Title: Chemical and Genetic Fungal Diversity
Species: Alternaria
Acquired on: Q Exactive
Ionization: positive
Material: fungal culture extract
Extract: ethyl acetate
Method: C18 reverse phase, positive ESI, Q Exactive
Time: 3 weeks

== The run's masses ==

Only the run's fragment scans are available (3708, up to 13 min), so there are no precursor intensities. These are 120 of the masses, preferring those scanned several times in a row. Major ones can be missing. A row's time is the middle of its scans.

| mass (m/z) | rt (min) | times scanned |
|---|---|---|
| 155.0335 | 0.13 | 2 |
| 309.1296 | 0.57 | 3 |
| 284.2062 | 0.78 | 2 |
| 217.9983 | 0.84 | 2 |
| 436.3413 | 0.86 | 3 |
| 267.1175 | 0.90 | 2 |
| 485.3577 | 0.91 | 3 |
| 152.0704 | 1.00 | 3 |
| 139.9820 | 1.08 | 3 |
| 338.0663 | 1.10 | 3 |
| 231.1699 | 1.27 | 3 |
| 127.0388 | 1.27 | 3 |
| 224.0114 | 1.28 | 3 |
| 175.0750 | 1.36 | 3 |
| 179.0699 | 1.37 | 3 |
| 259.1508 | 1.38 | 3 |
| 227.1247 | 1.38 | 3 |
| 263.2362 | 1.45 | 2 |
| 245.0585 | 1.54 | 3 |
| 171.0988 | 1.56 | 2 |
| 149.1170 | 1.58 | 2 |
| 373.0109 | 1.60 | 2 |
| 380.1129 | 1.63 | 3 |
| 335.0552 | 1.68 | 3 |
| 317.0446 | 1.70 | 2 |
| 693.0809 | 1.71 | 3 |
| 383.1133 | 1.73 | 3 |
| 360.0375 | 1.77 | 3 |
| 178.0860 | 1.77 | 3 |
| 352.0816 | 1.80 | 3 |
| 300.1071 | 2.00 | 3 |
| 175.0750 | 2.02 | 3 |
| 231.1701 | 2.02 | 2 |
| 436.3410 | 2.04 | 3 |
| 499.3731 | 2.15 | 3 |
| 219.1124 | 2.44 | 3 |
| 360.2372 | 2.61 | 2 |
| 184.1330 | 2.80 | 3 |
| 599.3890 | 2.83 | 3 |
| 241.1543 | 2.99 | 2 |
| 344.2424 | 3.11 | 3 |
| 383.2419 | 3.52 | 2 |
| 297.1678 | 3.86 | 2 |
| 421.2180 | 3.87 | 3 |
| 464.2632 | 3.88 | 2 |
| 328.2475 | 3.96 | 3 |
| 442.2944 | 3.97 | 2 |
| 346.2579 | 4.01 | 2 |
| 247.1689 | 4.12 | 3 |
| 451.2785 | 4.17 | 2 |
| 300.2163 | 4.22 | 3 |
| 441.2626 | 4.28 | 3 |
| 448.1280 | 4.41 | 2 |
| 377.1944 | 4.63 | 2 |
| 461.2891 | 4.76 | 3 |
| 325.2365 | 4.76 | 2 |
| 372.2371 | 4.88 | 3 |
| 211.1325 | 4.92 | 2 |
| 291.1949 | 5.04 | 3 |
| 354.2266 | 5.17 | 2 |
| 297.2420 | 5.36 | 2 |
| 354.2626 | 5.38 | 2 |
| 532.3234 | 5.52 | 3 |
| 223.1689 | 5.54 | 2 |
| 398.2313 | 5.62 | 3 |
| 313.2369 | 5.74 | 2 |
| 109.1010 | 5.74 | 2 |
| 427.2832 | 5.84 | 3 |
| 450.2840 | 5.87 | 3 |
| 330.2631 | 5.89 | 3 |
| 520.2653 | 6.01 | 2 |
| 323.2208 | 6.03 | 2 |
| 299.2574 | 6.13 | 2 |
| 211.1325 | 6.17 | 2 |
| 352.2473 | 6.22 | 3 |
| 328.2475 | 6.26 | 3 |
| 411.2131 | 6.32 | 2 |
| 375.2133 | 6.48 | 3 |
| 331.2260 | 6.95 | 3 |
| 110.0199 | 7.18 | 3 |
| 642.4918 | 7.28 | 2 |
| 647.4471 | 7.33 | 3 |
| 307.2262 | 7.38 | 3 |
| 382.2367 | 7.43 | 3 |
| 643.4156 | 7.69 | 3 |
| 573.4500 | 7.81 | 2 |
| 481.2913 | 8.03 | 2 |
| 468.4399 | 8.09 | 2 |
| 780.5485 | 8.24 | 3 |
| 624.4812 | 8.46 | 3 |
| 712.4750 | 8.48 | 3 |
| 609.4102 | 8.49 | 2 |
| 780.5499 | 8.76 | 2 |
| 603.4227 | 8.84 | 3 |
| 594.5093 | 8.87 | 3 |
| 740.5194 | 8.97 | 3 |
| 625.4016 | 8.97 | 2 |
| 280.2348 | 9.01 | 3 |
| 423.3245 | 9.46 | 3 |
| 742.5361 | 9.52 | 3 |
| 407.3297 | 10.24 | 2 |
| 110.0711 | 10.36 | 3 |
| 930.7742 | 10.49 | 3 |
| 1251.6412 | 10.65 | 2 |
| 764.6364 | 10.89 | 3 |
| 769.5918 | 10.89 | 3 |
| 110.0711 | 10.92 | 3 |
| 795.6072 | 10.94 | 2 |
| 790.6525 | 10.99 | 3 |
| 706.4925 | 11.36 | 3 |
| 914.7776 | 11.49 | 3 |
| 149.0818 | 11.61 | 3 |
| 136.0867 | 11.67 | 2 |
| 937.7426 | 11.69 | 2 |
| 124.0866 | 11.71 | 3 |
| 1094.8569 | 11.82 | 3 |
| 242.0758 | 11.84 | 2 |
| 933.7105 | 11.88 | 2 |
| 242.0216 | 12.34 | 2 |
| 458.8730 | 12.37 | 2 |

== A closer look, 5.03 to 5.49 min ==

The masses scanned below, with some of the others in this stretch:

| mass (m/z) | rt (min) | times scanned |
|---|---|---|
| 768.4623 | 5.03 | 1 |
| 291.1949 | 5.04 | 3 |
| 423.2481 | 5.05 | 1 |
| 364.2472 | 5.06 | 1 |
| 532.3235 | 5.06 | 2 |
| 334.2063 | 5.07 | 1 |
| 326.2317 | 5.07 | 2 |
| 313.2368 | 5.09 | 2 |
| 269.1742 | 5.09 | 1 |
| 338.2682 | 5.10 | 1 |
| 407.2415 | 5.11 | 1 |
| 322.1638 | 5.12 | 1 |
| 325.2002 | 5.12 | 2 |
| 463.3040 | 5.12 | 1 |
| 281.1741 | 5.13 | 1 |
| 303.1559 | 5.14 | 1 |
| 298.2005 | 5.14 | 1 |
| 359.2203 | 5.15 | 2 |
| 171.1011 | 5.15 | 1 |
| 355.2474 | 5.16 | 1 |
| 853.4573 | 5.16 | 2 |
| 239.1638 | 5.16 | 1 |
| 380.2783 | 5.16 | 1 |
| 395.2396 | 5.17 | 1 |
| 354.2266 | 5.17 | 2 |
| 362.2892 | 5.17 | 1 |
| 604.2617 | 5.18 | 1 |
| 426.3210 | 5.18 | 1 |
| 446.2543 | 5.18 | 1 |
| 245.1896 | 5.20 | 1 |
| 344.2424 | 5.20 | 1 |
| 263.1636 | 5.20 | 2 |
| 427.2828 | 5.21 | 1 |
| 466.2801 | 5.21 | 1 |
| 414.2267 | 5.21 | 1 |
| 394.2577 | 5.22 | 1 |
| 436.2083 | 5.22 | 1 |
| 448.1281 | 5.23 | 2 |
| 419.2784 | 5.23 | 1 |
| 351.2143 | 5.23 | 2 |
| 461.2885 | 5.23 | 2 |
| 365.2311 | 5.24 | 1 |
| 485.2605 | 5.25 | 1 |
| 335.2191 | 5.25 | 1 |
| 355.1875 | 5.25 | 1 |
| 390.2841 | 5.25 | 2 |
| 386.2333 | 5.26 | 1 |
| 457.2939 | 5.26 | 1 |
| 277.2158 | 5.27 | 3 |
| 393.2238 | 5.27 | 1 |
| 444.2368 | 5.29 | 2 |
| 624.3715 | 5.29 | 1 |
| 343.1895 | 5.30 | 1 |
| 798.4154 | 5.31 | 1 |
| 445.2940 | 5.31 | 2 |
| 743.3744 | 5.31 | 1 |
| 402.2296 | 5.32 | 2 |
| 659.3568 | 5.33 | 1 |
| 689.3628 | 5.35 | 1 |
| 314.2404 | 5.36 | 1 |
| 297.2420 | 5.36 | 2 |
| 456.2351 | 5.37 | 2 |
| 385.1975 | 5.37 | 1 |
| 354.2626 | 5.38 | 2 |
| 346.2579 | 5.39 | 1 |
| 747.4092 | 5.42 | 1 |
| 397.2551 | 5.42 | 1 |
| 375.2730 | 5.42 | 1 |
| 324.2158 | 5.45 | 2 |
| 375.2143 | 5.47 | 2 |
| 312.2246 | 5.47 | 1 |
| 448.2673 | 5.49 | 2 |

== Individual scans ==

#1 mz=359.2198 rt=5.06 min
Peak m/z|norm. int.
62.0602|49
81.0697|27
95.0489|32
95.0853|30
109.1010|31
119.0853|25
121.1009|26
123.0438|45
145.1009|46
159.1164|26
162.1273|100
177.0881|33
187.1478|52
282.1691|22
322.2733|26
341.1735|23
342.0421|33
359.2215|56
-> Best ion formula, uncertain: C22H31O4+. Confidence 0.85.
Peak formulas, by exact mass:
81.0697: C6H9+
95.0489: C6H7O+
95.0853: C7H11+
109.1010: C8H13+
119.0853: C9H11+
123.0438: C7H7O2+
145.1009: C11H13+
159.1164: C12H15+
187.1478: C14H19+
359.2215: C22H31O4+ precursor

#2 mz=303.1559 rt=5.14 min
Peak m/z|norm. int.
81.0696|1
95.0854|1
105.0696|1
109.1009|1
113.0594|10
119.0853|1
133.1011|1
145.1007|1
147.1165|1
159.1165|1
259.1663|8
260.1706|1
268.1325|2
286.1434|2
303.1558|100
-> Ion C16H24NaO4+, likely [M+Na]+ of C16H24O4; structure open. Confidence 0.96.
Peak formulas, by exact mass:
81.0696: C6H9+
95.0854: C7H11+
105.0696: C8H9+
109.1009: C8H13+
113.0594: C6H9O2+
119.0853: C9H11+
145.1007: C11H13+
147.1165: C11H15+
159.1165: C12H15+
259.1663: C15H24NaO2+
303.1558: C16H24NaO4+ precursor

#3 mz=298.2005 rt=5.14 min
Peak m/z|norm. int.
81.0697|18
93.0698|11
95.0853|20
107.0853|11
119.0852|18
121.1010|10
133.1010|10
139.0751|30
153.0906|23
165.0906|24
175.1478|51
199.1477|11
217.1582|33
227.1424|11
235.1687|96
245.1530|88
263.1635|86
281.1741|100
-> Elutes with scan 2, and together they fit one molecule, C16H24O4, as [M+Na]+ there and [M+NH4]+ here. The ion is then C16H28NO4+.
Peak formulas, by exact mass:
81.0697: C6H9+
107.0853: C8H11+
119.0852: C9H11+
175.1478: C13H19+
199.1477: C15H19+
217.1582: C15H21O+
227.1424: C16H19O+
235.1687: C15H23O2+
245.1530: C16H21O2+
263.1635: C16H23O3+
281.1741: C16H25O4+

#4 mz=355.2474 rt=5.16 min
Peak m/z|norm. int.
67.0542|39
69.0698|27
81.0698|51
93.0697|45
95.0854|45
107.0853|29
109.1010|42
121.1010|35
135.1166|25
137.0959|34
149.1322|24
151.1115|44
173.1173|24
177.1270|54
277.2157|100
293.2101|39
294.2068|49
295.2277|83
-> Ion C20H35O5+, likely [M+H]+ of C20H34O5; structure open. Confidence 0.77.
Peak formulas, by exact mass:
67.0542: C5H7+
69.0698: C5H9+
81.0698: C6H9+
93.0697: C7H9+
95.0854: C7H11+
107.0853: C8H11+
109.1010: C8H13+
135.1166: C10H15+
137.0959: C9H13O+
149.1322: C11H17+
151.1115: C10H15O+
173.1173: C9H17O3+
177.1270: C12H17O+
277.2157: C18H29O2+
293.2101: C18H29O3+

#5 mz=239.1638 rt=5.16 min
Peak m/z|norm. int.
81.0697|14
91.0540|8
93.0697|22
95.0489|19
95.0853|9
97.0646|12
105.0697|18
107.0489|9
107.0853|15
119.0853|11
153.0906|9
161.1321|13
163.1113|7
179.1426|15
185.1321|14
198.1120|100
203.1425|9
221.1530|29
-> Best ion formula, uncertain: C14H23O3+. Confidence 0.81.
Peak formulas, by exact mass:
81.0697: C6H9+
91.0540: C7H7+
93.0697: C7H9+
95.0489: C6H7O+
95.0853: C7H11+
97.0646: C6H9O+
105.0697: C8H9+
107.0489: C7H7O+
107.0853: C8H11+
119.0853: C9H11+
153.0906: C9H13O2+
161.1321: C12H17+
163.1113: C11H15O+
179.1426: C12H19O+
185.1321: C14H17+
203.1425: C14H19O+
221.1530: C14H21O2+

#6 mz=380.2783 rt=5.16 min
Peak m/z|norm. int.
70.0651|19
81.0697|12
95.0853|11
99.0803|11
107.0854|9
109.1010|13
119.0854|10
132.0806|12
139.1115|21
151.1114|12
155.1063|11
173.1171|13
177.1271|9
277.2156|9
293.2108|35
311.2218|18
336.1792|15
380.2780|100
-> Best ion formula, uncertain: C22H38NO4+. Confidence 0.79.
Peak formulas, by exact mass:
70.0651: C4H8N+
81.0697: C6H9+
95.0853: C7H11+
99.0803: C6H11O+
107.0854: C8H11+
109.1010: C8H13+
119.0854: C9H11+
132.0806: C9H10N+
139.1115: C9H15O+
151.1114: C10H15O+
155.1063: C9H15O2+
173.1171: C9H17O3+
177.1271: C12H17O+
277.2156: C18H29O2+
293.2108: C18H29O3+
311.2218: C18H31O4+
380.2780: C22H38NO4+ precursor

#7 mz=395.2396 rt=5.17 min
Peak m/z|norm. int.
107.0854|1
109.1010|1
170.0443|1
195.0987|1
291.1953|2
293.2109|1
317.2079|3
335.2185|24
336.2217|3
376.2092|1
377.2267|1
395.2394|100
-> Ion C20H36NaO6+, likely [M+Na]+ of C20H36O6; structure open. Confidence 0.97. Class: Fatty Acyls.
Peak formulas, by exact mass:
291.1953: C18H27O3+
317.2079: C18H30NaO3+
335.2185: C18H32NaO4+
395.2394: C20H36NaO6+ precursor

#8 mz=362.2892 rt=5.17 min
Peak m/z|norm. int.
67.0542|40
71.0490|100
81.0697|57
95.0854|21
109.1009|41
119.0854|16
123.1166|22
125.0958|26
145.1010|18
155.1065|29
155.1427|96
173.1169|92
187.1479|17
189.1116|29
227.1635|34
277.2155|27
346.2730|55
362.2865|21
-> A weak lead: FA 19:1;O3, C19H36O5, [M+NH4]+. Confidence 0.64.
Peak formulas, by exact mass:
67.0542: C5H7+
71.0490: C4H7O+
81.0697: C6H9+
95.0854: C7H11+
109.1009: C8H13+
119.0854: C9H11+
123.1166: C9H15+
125.0958: C8H13O+
145.1010: C11H13+
155.1065: C9H15O2+
155.1427: C10H19O+
173.1169: C9H17O3+
187.1479: C14H19+
189.1116: C9H17O4+
277.2155: C18H29O2+
362.2865: C19H40NO5+ precursor

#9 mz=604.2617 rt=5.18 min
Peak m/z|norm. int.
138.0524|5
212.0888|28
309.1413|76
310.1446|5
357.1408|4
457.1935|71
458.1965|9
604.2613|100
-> Ion C31H39N3NaO8+, likely [M+Na]+ of C31H39N3O8; structure open. Confidence 0.78.
Peak formulas, by exact mass:
138.0524: C5H9NNaO2+
212.0888: C8H15NNaO4+
309.1413: C13H22N2NaO5+
357.1408: C17H22N2NaO5+
457.1935: C22H30N2NaO7+
604.2613: C31H39N3NaO8+ precursor

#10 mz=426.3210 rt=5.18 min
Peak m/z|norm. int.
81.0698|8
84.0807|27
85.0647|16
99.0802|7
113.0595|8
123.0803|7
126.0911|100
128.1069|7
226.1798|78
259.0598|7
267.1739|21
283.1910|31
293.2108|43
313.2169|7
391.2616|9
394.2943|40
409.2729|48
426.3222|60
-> Losses from the precursor: CH4O to 394.2943. Small ions: 128.1069 C7H14NO+, 126.0911 C7H12NO+, 123.0803 C8H11O+, 113.0595 C6H9O2+, 99.0802 C6H11O+, 85.0647 C5H9O+, 84.0807 C5H10N+, 81.0698 C6H9+.

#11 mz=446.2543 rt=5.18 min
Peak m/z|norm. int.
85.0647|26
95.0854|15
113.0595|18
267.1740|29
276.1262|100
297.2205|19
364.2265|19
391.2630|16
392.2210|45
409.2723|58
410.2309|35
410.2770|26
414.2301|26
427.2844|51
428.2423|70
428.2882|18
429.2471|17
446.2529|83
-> Best ion formula, uncertain: C26H32N5O2+. Confidence 0.57.
Peak formulas, by exact mass:
85.0647: C5H9O+
95.0854: C7H11+
113.0595: C6H9O2+
267.1740: C19H23O+
276.1262: C18H16N2O+•
297.2205: C21H29O+
364.2265: C24H30NO2+
392.2210: C23H28N4O2+•
428.2423: C26H30N5O+
446.2529: C26H32N5O2+ precursor

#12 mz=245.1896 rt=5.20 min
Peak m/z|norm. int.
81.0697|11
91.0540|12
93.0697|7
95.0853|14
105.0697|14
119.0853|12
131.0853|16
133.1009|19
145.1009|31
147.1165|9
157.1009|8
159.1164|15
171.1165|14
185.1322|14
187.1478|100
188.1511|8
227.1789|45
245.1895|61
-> A weak lead: FA 17:4, C17H26O2, [M+H-H2O]+. Confidence 0.69.
Peak formulas, by exact mass:
81.0697: C6H9+
91.0540: C7H7+
93.0697: C7H9+
95.0853: C7H11+
105.0697: C8H9+
119.0853: C9H11+
131.0853: C10H11+
145.1009: C11H13+
147.1165: C11H15+
157.1009: C12H13+
159.1164: C12H15+
171.1165: C13H15+
185.1322: C14H17+
187.1478: C14H19+
227.1789: C17H23+
245.1895: C17H25O+ precursor

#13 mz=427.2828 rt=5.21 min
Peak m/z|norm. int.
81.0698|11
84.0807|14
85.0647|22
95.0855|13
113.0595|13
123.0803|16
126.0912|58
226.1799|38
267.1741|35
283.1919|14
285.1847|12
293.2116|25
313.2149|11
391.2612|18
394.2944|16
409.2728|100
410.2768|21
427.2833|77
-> Losses from the precursor: H2O to 409.2728, 2 H2O to 391.2612. Small ions: 126.0912 C7H12NO+, 123.0803 C8H11O+, 113.0595 C6H9O2+, 95.0855 C7H11+, 85.0647 C5H9O+, 84.0807 C5H10N+, 81.0698 C6H9+.

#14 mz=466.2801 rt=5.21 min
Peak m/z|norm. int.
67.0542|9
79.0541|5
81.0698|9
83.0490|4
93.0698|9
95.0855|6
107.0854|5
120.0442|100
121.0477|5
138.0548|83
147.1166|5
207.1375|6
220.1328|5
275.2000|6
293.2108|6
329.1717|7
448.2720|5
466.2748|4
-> Ion C25H40NO7+, likely [M+H]+ of C25H39NO7; structure open. Confidence 0.85.
Peak formulas, by exact mass:
67.0542: C5H7+
79.0541: C6H7+
81.0698: C6H9+
83.0490: C5H7O+
93.0698: C7H9+
95.0855: C7H11+
107.0854: C8H11+
120.0442: C7H6NO+
138.0548: C7H8NO2+
147.1166: C11H15+
207.1375: C13H19O2+
220.1328: C13H18NO2+
275.2000: C18H27O2+
293.2108: C18H29O3+
466.2748: C25H40NO7+ precursor

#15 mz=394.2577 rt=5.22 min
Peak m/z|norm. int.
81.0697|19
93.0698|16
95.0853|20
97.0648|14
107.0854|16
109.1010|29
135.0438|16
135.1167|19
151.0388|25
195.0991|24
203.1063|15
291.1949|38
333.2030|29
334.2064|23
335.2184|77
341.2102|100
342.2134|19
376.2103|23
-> Best ion formula, uncertain: C22H36NO5+. Confidence 0.83.
Peak formulas, by exact mass:
81.0697: C6H9+
93.0698: C7H9+
95.0853: C7H11+
97.0648: C6H9O+
107.0854: C8H11+
109.1010: C8H13+
135.0438: C8H7O2+
135.1167: C10H15+
151.0388: C8H7O3+
203.1063: C13H15O2+
291.1949: C18H27O3+
341.2102: C22H29O3+

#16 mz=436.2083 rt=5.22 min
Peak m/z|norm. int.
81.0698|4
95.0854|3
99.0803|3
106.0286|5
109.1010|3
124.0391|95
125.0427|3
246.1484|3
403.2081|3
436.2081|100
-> Best ion formula, uncertain: C24H31NNaO5+. This ion alone may not settle the call. Confidence 0.72.
Peak formulas, by exact mass:
81.0698: C6H9+
106.0286: C6H4NO+
124.0391: C6H6NO2+
436.2081: C24H31NNaO5+ precursor

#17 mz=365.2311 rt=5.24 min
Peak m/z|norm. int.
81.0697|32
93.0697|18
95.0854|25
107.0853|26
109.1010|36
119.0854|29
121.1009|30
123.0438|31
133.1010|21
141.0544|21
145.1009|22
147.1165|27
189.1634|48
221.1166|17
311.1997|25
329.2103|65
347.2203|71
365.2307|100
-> Losses from the precursor: H2O to 347.2203, 2 H2O to 329.2103, 3 H2O to 311.1997. Small ions: 147.1165 C11H15+, 145.1009 C11H13+, 141.0544 C7H9O3+, 123.0438 C7H7O2+, 119.0854 C9H11+, 109.1010 C8H13+, 107.0853 C8H11+, 95.0854 C7H11+, 93.0697 C7H9+, 81.0697 C6H9+.

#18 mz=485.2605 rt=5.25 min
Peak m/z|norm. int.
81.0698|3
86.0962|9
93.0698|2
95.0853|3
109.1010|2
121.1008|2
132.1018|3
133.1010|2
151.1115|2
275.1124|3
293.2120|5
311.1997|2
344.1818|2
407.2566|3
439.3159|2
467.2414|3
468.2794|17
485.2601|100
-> Best ion formula, uncertain: C25H38N2NaO6+. This ion alone may not settle the call. Confidence 0.69.
Peak formulas, by exact mass:
81.0698: C6H9+
86.0962: C5H12N+
93.0698: C7H9+
95.0853: C7H11+
109.1010: C8H13+
132.1018: C6H14NO2+
151.1115: C10H15O+
275.1124: C13H18NNaO4+•
311.1997: C21H27O2+
344.1818: C18H27NNaO4+
485.2601: C25H38N2NaO6+ precursor

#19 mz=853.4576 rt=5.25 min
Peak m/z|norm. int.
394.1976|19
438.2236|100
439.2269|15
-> Best ion formula, uncertain: C48H66N2NaO10+. This ion alone may not settle the call. Confidence 0.52.
Peak formulas, by exact mass:
394.1976: C22H29NNaO4+
438.2236: C24H33NNaO5+

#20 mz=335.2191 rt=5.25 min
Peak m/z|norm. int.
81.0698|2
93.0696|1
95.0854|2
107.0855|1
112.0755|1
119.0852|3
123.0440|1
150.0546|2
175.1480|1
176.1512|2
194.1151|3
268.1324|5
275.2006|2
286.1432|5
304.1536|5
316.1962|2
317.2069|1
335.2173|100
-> Composition C18H32NaO4+; not identified further. This scan alone may not settle the call.

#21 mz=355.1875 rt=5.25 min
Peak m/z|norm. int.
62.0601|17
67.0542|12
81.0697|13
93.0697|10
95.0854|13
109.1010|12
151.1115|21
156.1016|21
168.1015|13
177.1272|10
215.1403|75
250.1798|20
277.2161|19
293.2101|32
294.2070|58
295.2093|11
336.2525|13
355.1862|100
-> Ion C20H28NaO4+, likely [M+Na]+ of C20H28O4; structure open.

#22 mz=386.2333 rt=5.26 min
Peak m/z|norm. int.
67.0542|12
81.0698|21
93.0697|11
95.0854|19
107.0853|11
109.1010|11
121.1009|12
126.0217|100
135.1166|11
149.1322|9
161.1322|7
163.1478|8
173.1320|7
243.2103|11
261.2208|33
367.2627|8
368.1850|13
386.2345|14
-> A weak lead: FA 18:3 amide of taurine, C20H35NO4S, [M+H]+. Confidence 0.79.
Peak formulas, by exact mass:
67.0542: C5H7+
81.0698: C6H9+
93.0697: C7H9+
95.0854: C7H11+
107.0853: C8H11+
109.1010: C8H13+
126.0217: C2H8NO3S+
135.1166: C10H15+
149.1322: C11H17+
161.1322: C12H17+
163.1478: C12H19+
173.1320: C13H17+
243.2103: C18H27+
261.2208: C18H29O+
386.2345: C20H36NO4S+ precursor

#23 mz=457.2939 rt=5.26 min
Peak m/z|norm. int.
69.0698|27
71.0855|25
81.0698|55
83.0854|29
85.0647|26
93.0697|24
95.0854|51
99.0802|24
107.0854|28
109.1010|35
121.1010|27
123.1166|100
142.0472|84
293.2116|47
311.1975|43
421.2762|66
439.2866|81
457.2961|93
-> Best ion formula, uncertain: C28H41O5+. Confidence 0.75.
Peak formulas, by exact mass:
69.0698: C5H9+
71.0855: C5H11+
81.0698: C6H9+
83.0854: C6H11+
85.0647: C5H9O+
93.0697: C7H9+
95.0854: C7H11+
99.0802: C6H11O+
107.0854: C8H11+
109.1010: C8H13+
123.1166: C9H15+
457.2961: C28H41O5+ precursor

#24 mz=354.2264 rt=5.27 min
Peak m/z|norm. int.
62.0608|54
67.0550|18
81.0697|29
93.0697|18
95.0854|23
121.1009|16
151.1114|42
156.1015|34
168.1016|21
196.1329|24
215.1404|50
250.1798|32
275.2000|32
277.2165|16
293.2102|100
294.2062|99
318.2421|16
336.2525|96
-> Best ion formula, uncertain: C19H32NO5+. Confidence 0.63.
Peak formulas, by exact mass:
62.0608: C2H8NO+
67.0550: C5H7+
81.0697: C6H9+
93.0697: C7H9+
95.0854: C7H11+
151.1114: C10H15O+
156.1015: C8H14NO2+
168.1016: C9H14NO2+
196.1329: C11H18NO2+
250.1798: C15H24NO2+
275.2000: C18H27O2+
277.2165: C18H29O2+
293.2102: C18H29O3+
294.2062: C17H28NO3+

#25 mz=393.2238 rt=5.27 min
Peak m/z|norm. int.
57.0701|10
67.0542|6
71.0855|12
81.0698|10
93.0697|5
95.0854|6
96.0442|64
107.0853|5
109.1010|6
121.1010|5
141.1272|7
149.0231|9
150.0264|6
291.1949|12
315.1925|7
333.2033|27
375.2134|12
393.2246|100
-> Ion C20H34NaO6+, likely [M+Na]+ of C20H34O6; structure open. Confidence 0.95.
Peak formulas, by exact mass:
57.0701: C4H9+
67.0542: C5H7+
71.0855: C5H11+
81.0698: C6H9+
93.0697: C7H9+
95.0854: C7H11+
107.0853: C8H11+
109.1010: C8H13+
141.1272: C9H17O+
149.0231: C8H5O3+
291.1949: C18H27O3+
315.1925: C18H28NaO3+
333.2033: C18H30NaO4+
375.2134: C20H32NaO5+
393.2246: C20H34NaO6+ precursor

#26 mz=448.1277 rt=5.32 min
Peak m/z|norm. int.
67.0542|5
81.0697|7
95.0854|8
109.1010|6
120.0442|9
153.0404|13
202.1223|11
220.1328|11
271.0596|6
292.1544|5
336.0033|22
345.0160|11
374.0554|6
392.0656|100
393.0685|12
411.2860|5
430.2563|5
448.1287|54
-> Best ion formula, uncertain: C19H22N5O6S+. Confidence 0.53.
Peak formulas, by exact mass:
67.0542: C5H7+
81.0697: C6H9+
95.0854: C7H11+
109.1010: C8H13+
120.0442: C7H6NO+
153.0404: C5H5N4O2+
202.1223: C13H16NO+
220.1328: C13H18NO2+
271.0596: C15H11O5+
336.0033: C11H6N5O6S+
345.0160: C15H9N2O6S+
374.0554: C15H12N5O5S+
392.0656: C15H14N5O6S+
448.1287: C19H22N5O6S+ precursor

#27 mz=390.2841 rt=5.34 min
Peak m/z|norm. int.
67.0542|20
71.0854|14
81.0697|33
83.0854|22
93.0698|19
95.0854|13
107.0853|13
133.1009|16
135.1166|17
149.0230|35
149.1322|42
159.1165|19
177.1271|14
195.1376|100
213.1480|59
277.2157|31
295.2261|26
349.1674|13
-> Ion C20H40NO6+, likely [M+NH4]+ of C20H36O6; structure open. Confidence 0.98.
Peak formulas, by exact mass:
67.0542: C5H7+
71.0854: C5H11+
81.0697: C6H9+
83.0854: C6H11+
93.0698: C7H9+
95.0854: C7H11+
107.0853: C8H11+
135.1166: C10H15+
149.0230: C8H5O3+
149.1322: C11H17+
159.1165: C12H15+
177.1271: C12H17O+
195.1376: C12H19O2+
213.1480: C12H21O3+
277.2157: C18H29O2+
295.2261: C18H31O3+

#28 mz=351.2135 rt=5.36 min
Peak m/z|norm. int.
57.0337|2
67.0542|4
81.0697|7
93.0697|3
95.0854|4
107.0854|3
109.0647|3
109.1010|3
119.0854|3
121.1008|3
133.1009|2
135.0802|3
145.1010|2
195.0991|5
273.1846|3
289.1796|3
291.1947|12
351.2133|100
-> Ion C18H32NaO5+, likely [M+Na]+ of C18H32O5; structure open. Confidence 0.93. Class: Fatty Acyls.
Peak formulas, by exact mass:
57.0337: C3H5O+
67.0542: C5H7+
81.0697: C6H9+
93.0697: C7H9+
95.0854: C7H11+
107.0854: C8H11+
109.0647: C7H9O+
109.1010: C8H13+
119.0854: C9H11+
135.0802: C9H11O+
145.1010: C11H13+
195.0991: C9H16NaO3+
273.1846: C18H25O2+
291.1947: C18H27O3+
351.2133: C18H32NaO5+ precursor

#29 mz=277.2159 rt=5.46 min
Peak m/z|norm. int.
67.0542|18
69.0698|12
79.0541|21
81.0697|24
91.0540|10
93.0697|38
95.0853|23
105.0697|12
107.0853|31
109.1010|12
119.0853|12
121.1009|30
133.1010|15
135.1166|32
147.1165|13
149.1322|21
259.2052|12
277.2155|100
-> Composition C18H29O2+; not identified further. Confidence 1.00.
Peak formulas, by exact mass:
67.0542: C5H7+
69.0698: C5H9+
79.0541: C6H7+
81.0697: C6H9+
91.0540: C7H7+
93.0697: C7H9+
95.0853: C7H11+
105.0697: C8H9+
107.0853: C8H11+
109.1010: C8H13+
119.0853: C9H11+
135.1166: C10H15+
147.1165: C11H15+
149.1322: C11H17+
259.2052: C18H27O+
277.2155: C18H29O2+ precursor

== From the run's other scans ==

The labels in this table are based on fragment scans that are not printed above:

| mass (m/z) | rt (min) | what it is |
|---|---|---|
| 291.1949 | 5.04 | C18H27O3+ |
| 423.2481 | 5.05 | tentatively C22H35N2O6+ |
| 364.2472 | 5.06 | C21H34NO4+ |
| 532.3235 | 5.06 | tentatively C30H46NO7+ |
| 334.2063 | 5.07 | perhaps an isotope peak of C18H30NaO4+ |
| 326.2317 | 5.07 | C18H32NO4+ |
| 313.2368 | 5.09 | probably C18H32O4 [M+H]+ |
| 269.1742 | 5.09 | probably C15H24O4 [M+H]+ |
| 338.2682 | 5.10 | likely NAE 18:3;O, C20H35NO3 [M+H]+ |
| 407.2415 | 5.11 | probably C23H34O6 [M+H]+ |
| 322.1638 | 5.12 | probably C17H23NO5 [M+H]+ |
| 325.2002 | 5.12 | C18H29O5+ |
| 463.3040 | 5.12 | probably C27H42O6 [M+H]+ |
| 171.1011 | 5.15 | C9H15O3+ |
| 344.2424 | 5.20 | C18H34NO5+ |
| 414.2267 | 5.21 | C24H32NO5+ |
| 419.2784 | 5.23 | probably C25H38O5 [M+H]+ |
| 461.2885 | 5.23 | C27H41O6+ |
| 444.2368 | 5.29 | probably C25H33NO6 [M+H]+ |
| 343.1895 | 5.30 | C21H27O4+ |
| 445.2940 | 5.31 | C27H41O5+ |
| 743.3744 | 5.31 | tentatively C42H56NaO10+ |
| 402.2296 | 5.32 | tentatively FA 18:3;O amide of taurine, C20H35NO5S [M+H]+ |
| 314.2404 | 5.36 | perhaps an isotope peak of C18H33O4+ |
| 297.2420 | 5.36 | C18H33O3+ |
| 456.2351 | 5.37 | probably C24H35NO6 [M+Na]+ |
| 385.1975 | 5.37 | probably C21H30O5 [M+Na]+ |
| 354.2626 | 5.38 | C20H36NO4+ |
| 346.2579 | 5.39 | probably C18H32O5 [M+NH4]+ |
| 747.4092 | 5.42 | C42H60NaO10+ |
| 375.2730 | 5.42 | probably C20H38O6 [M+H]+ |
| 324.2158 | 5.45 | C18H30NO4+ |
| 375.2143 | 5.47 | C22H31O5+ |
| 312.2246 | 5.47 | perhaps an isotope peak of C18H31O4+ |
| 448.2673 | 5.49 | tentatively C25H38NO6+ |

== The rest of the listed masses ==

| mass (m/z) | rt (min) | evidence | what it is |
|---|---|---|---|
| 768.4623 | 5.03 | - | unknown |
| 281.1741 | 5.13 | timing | probably [M+H]+ of the molecule that gives 298.2005 (C16H24O4) |
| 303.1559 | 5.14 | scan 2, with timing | probably [M+Na]+ of the molecule that gives 298.2005 (C16H24O4) |
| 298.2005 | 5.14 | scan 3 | probably C16H24O4 [M+NH4]+ |
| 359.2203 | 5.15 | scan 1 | tentatively C22H31O4+ |
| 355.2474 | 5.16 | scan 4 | probably C20H34O5 [M+H]+ |
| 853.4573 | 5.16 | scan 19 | tentatively C48H66N2NaO10+ |
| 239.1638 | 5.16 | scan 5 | tentatively C14H23O3+ |
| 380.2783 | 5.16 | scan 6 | tentatively C22H38NO4+ |
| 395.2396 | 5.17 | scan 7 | probably C20H36O6 [M+Na]+ |
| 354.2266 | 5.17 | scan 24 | tentatively C19H32NO5+ |
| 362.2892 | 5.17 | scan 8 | tentatively FA 19:1;O3, C19H36O5 [M+NH4]+ |
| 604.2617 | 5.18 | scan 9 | probably C31H39N3O8 [M+Na]+ |
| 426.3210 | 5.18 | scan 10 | unknown |
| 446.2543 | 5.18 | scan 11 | tentatively C26H32N5O2+ |
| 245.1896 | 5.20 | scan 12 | tentatively FA 17:4, C17H26O2 [M+H-H2O]+ |
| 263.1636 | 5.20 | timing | probably [M+H-H2O]+ of the molecule that gives 298.2005 (C16H24O4) |
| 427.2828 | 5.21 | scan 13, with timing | probably [M+H-2H2O]+ of the molecule that gives 463.3040 (C27H42O6) |
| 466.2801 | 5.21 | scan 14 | probably C25H39NO7 [M+H]+ |
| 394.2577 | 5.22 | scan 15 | tentatively C22H36NO5+ |
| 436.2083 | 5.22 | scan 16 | tentatively C24H31NNaO5+ |
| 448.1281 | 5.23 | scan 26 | tentatively C19H22N5O6S+ |
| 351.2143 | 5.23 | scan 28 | probably C18H32O5 [M+Na]+ |
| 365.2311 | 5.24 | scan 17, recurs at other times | unknown (perhaps background, or a peak's tail) |
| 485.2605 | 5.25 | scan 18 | tentatively C25H38N2NaO6+ |
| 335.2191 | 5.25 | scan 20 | probably C18H32NaO4+ |
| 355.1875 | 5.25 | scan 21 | probably C20H28O4 [M+Na]+ |
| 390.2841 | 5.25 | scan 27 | probably C20H36O6 [M+NH4]+ |
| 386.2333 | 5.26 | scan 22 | tentatively FA 18:3 amide of taurine, C20H35NO4S [M+H]+ |
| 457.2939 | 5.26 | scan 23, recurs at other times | tentatively C28H41O5+ (perhaps background, or a peak's tail) |
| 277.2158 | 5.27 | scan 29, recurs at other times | C18H29O2+ (perhaps background, or a peak's tail) |
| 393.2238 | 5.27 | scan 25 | probably C20H34O6 [M+Na]+ |
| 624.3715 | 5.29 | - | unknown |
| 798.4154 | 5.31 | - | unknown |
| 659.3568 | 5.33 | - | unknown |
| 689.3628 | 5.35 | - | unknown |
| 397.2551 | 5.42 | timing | probably [M+Na]+ of the molecule that gives 375.2730 (C20H38O6) |

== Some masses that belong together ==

- At 5.12 min, 2 masses probably come from one molecule, C27H42O6: 463.3040 [M+H]+ and 427.2828 [M+H-2H2O]+.
- At 5.14 min, 4 masses probably come from one molecule, C16H24O4: 298.2005 [M+NH4]+, 281.1741 [M+H]+, 303.1559 [M+Na]+ and 263.1636 [M+H-H2O]+.
- At 5.42 min, 2 masses probably come from one molecule, C20H38O6: 375.2730 [M+H]+ and 397.2551 [M+Na]+.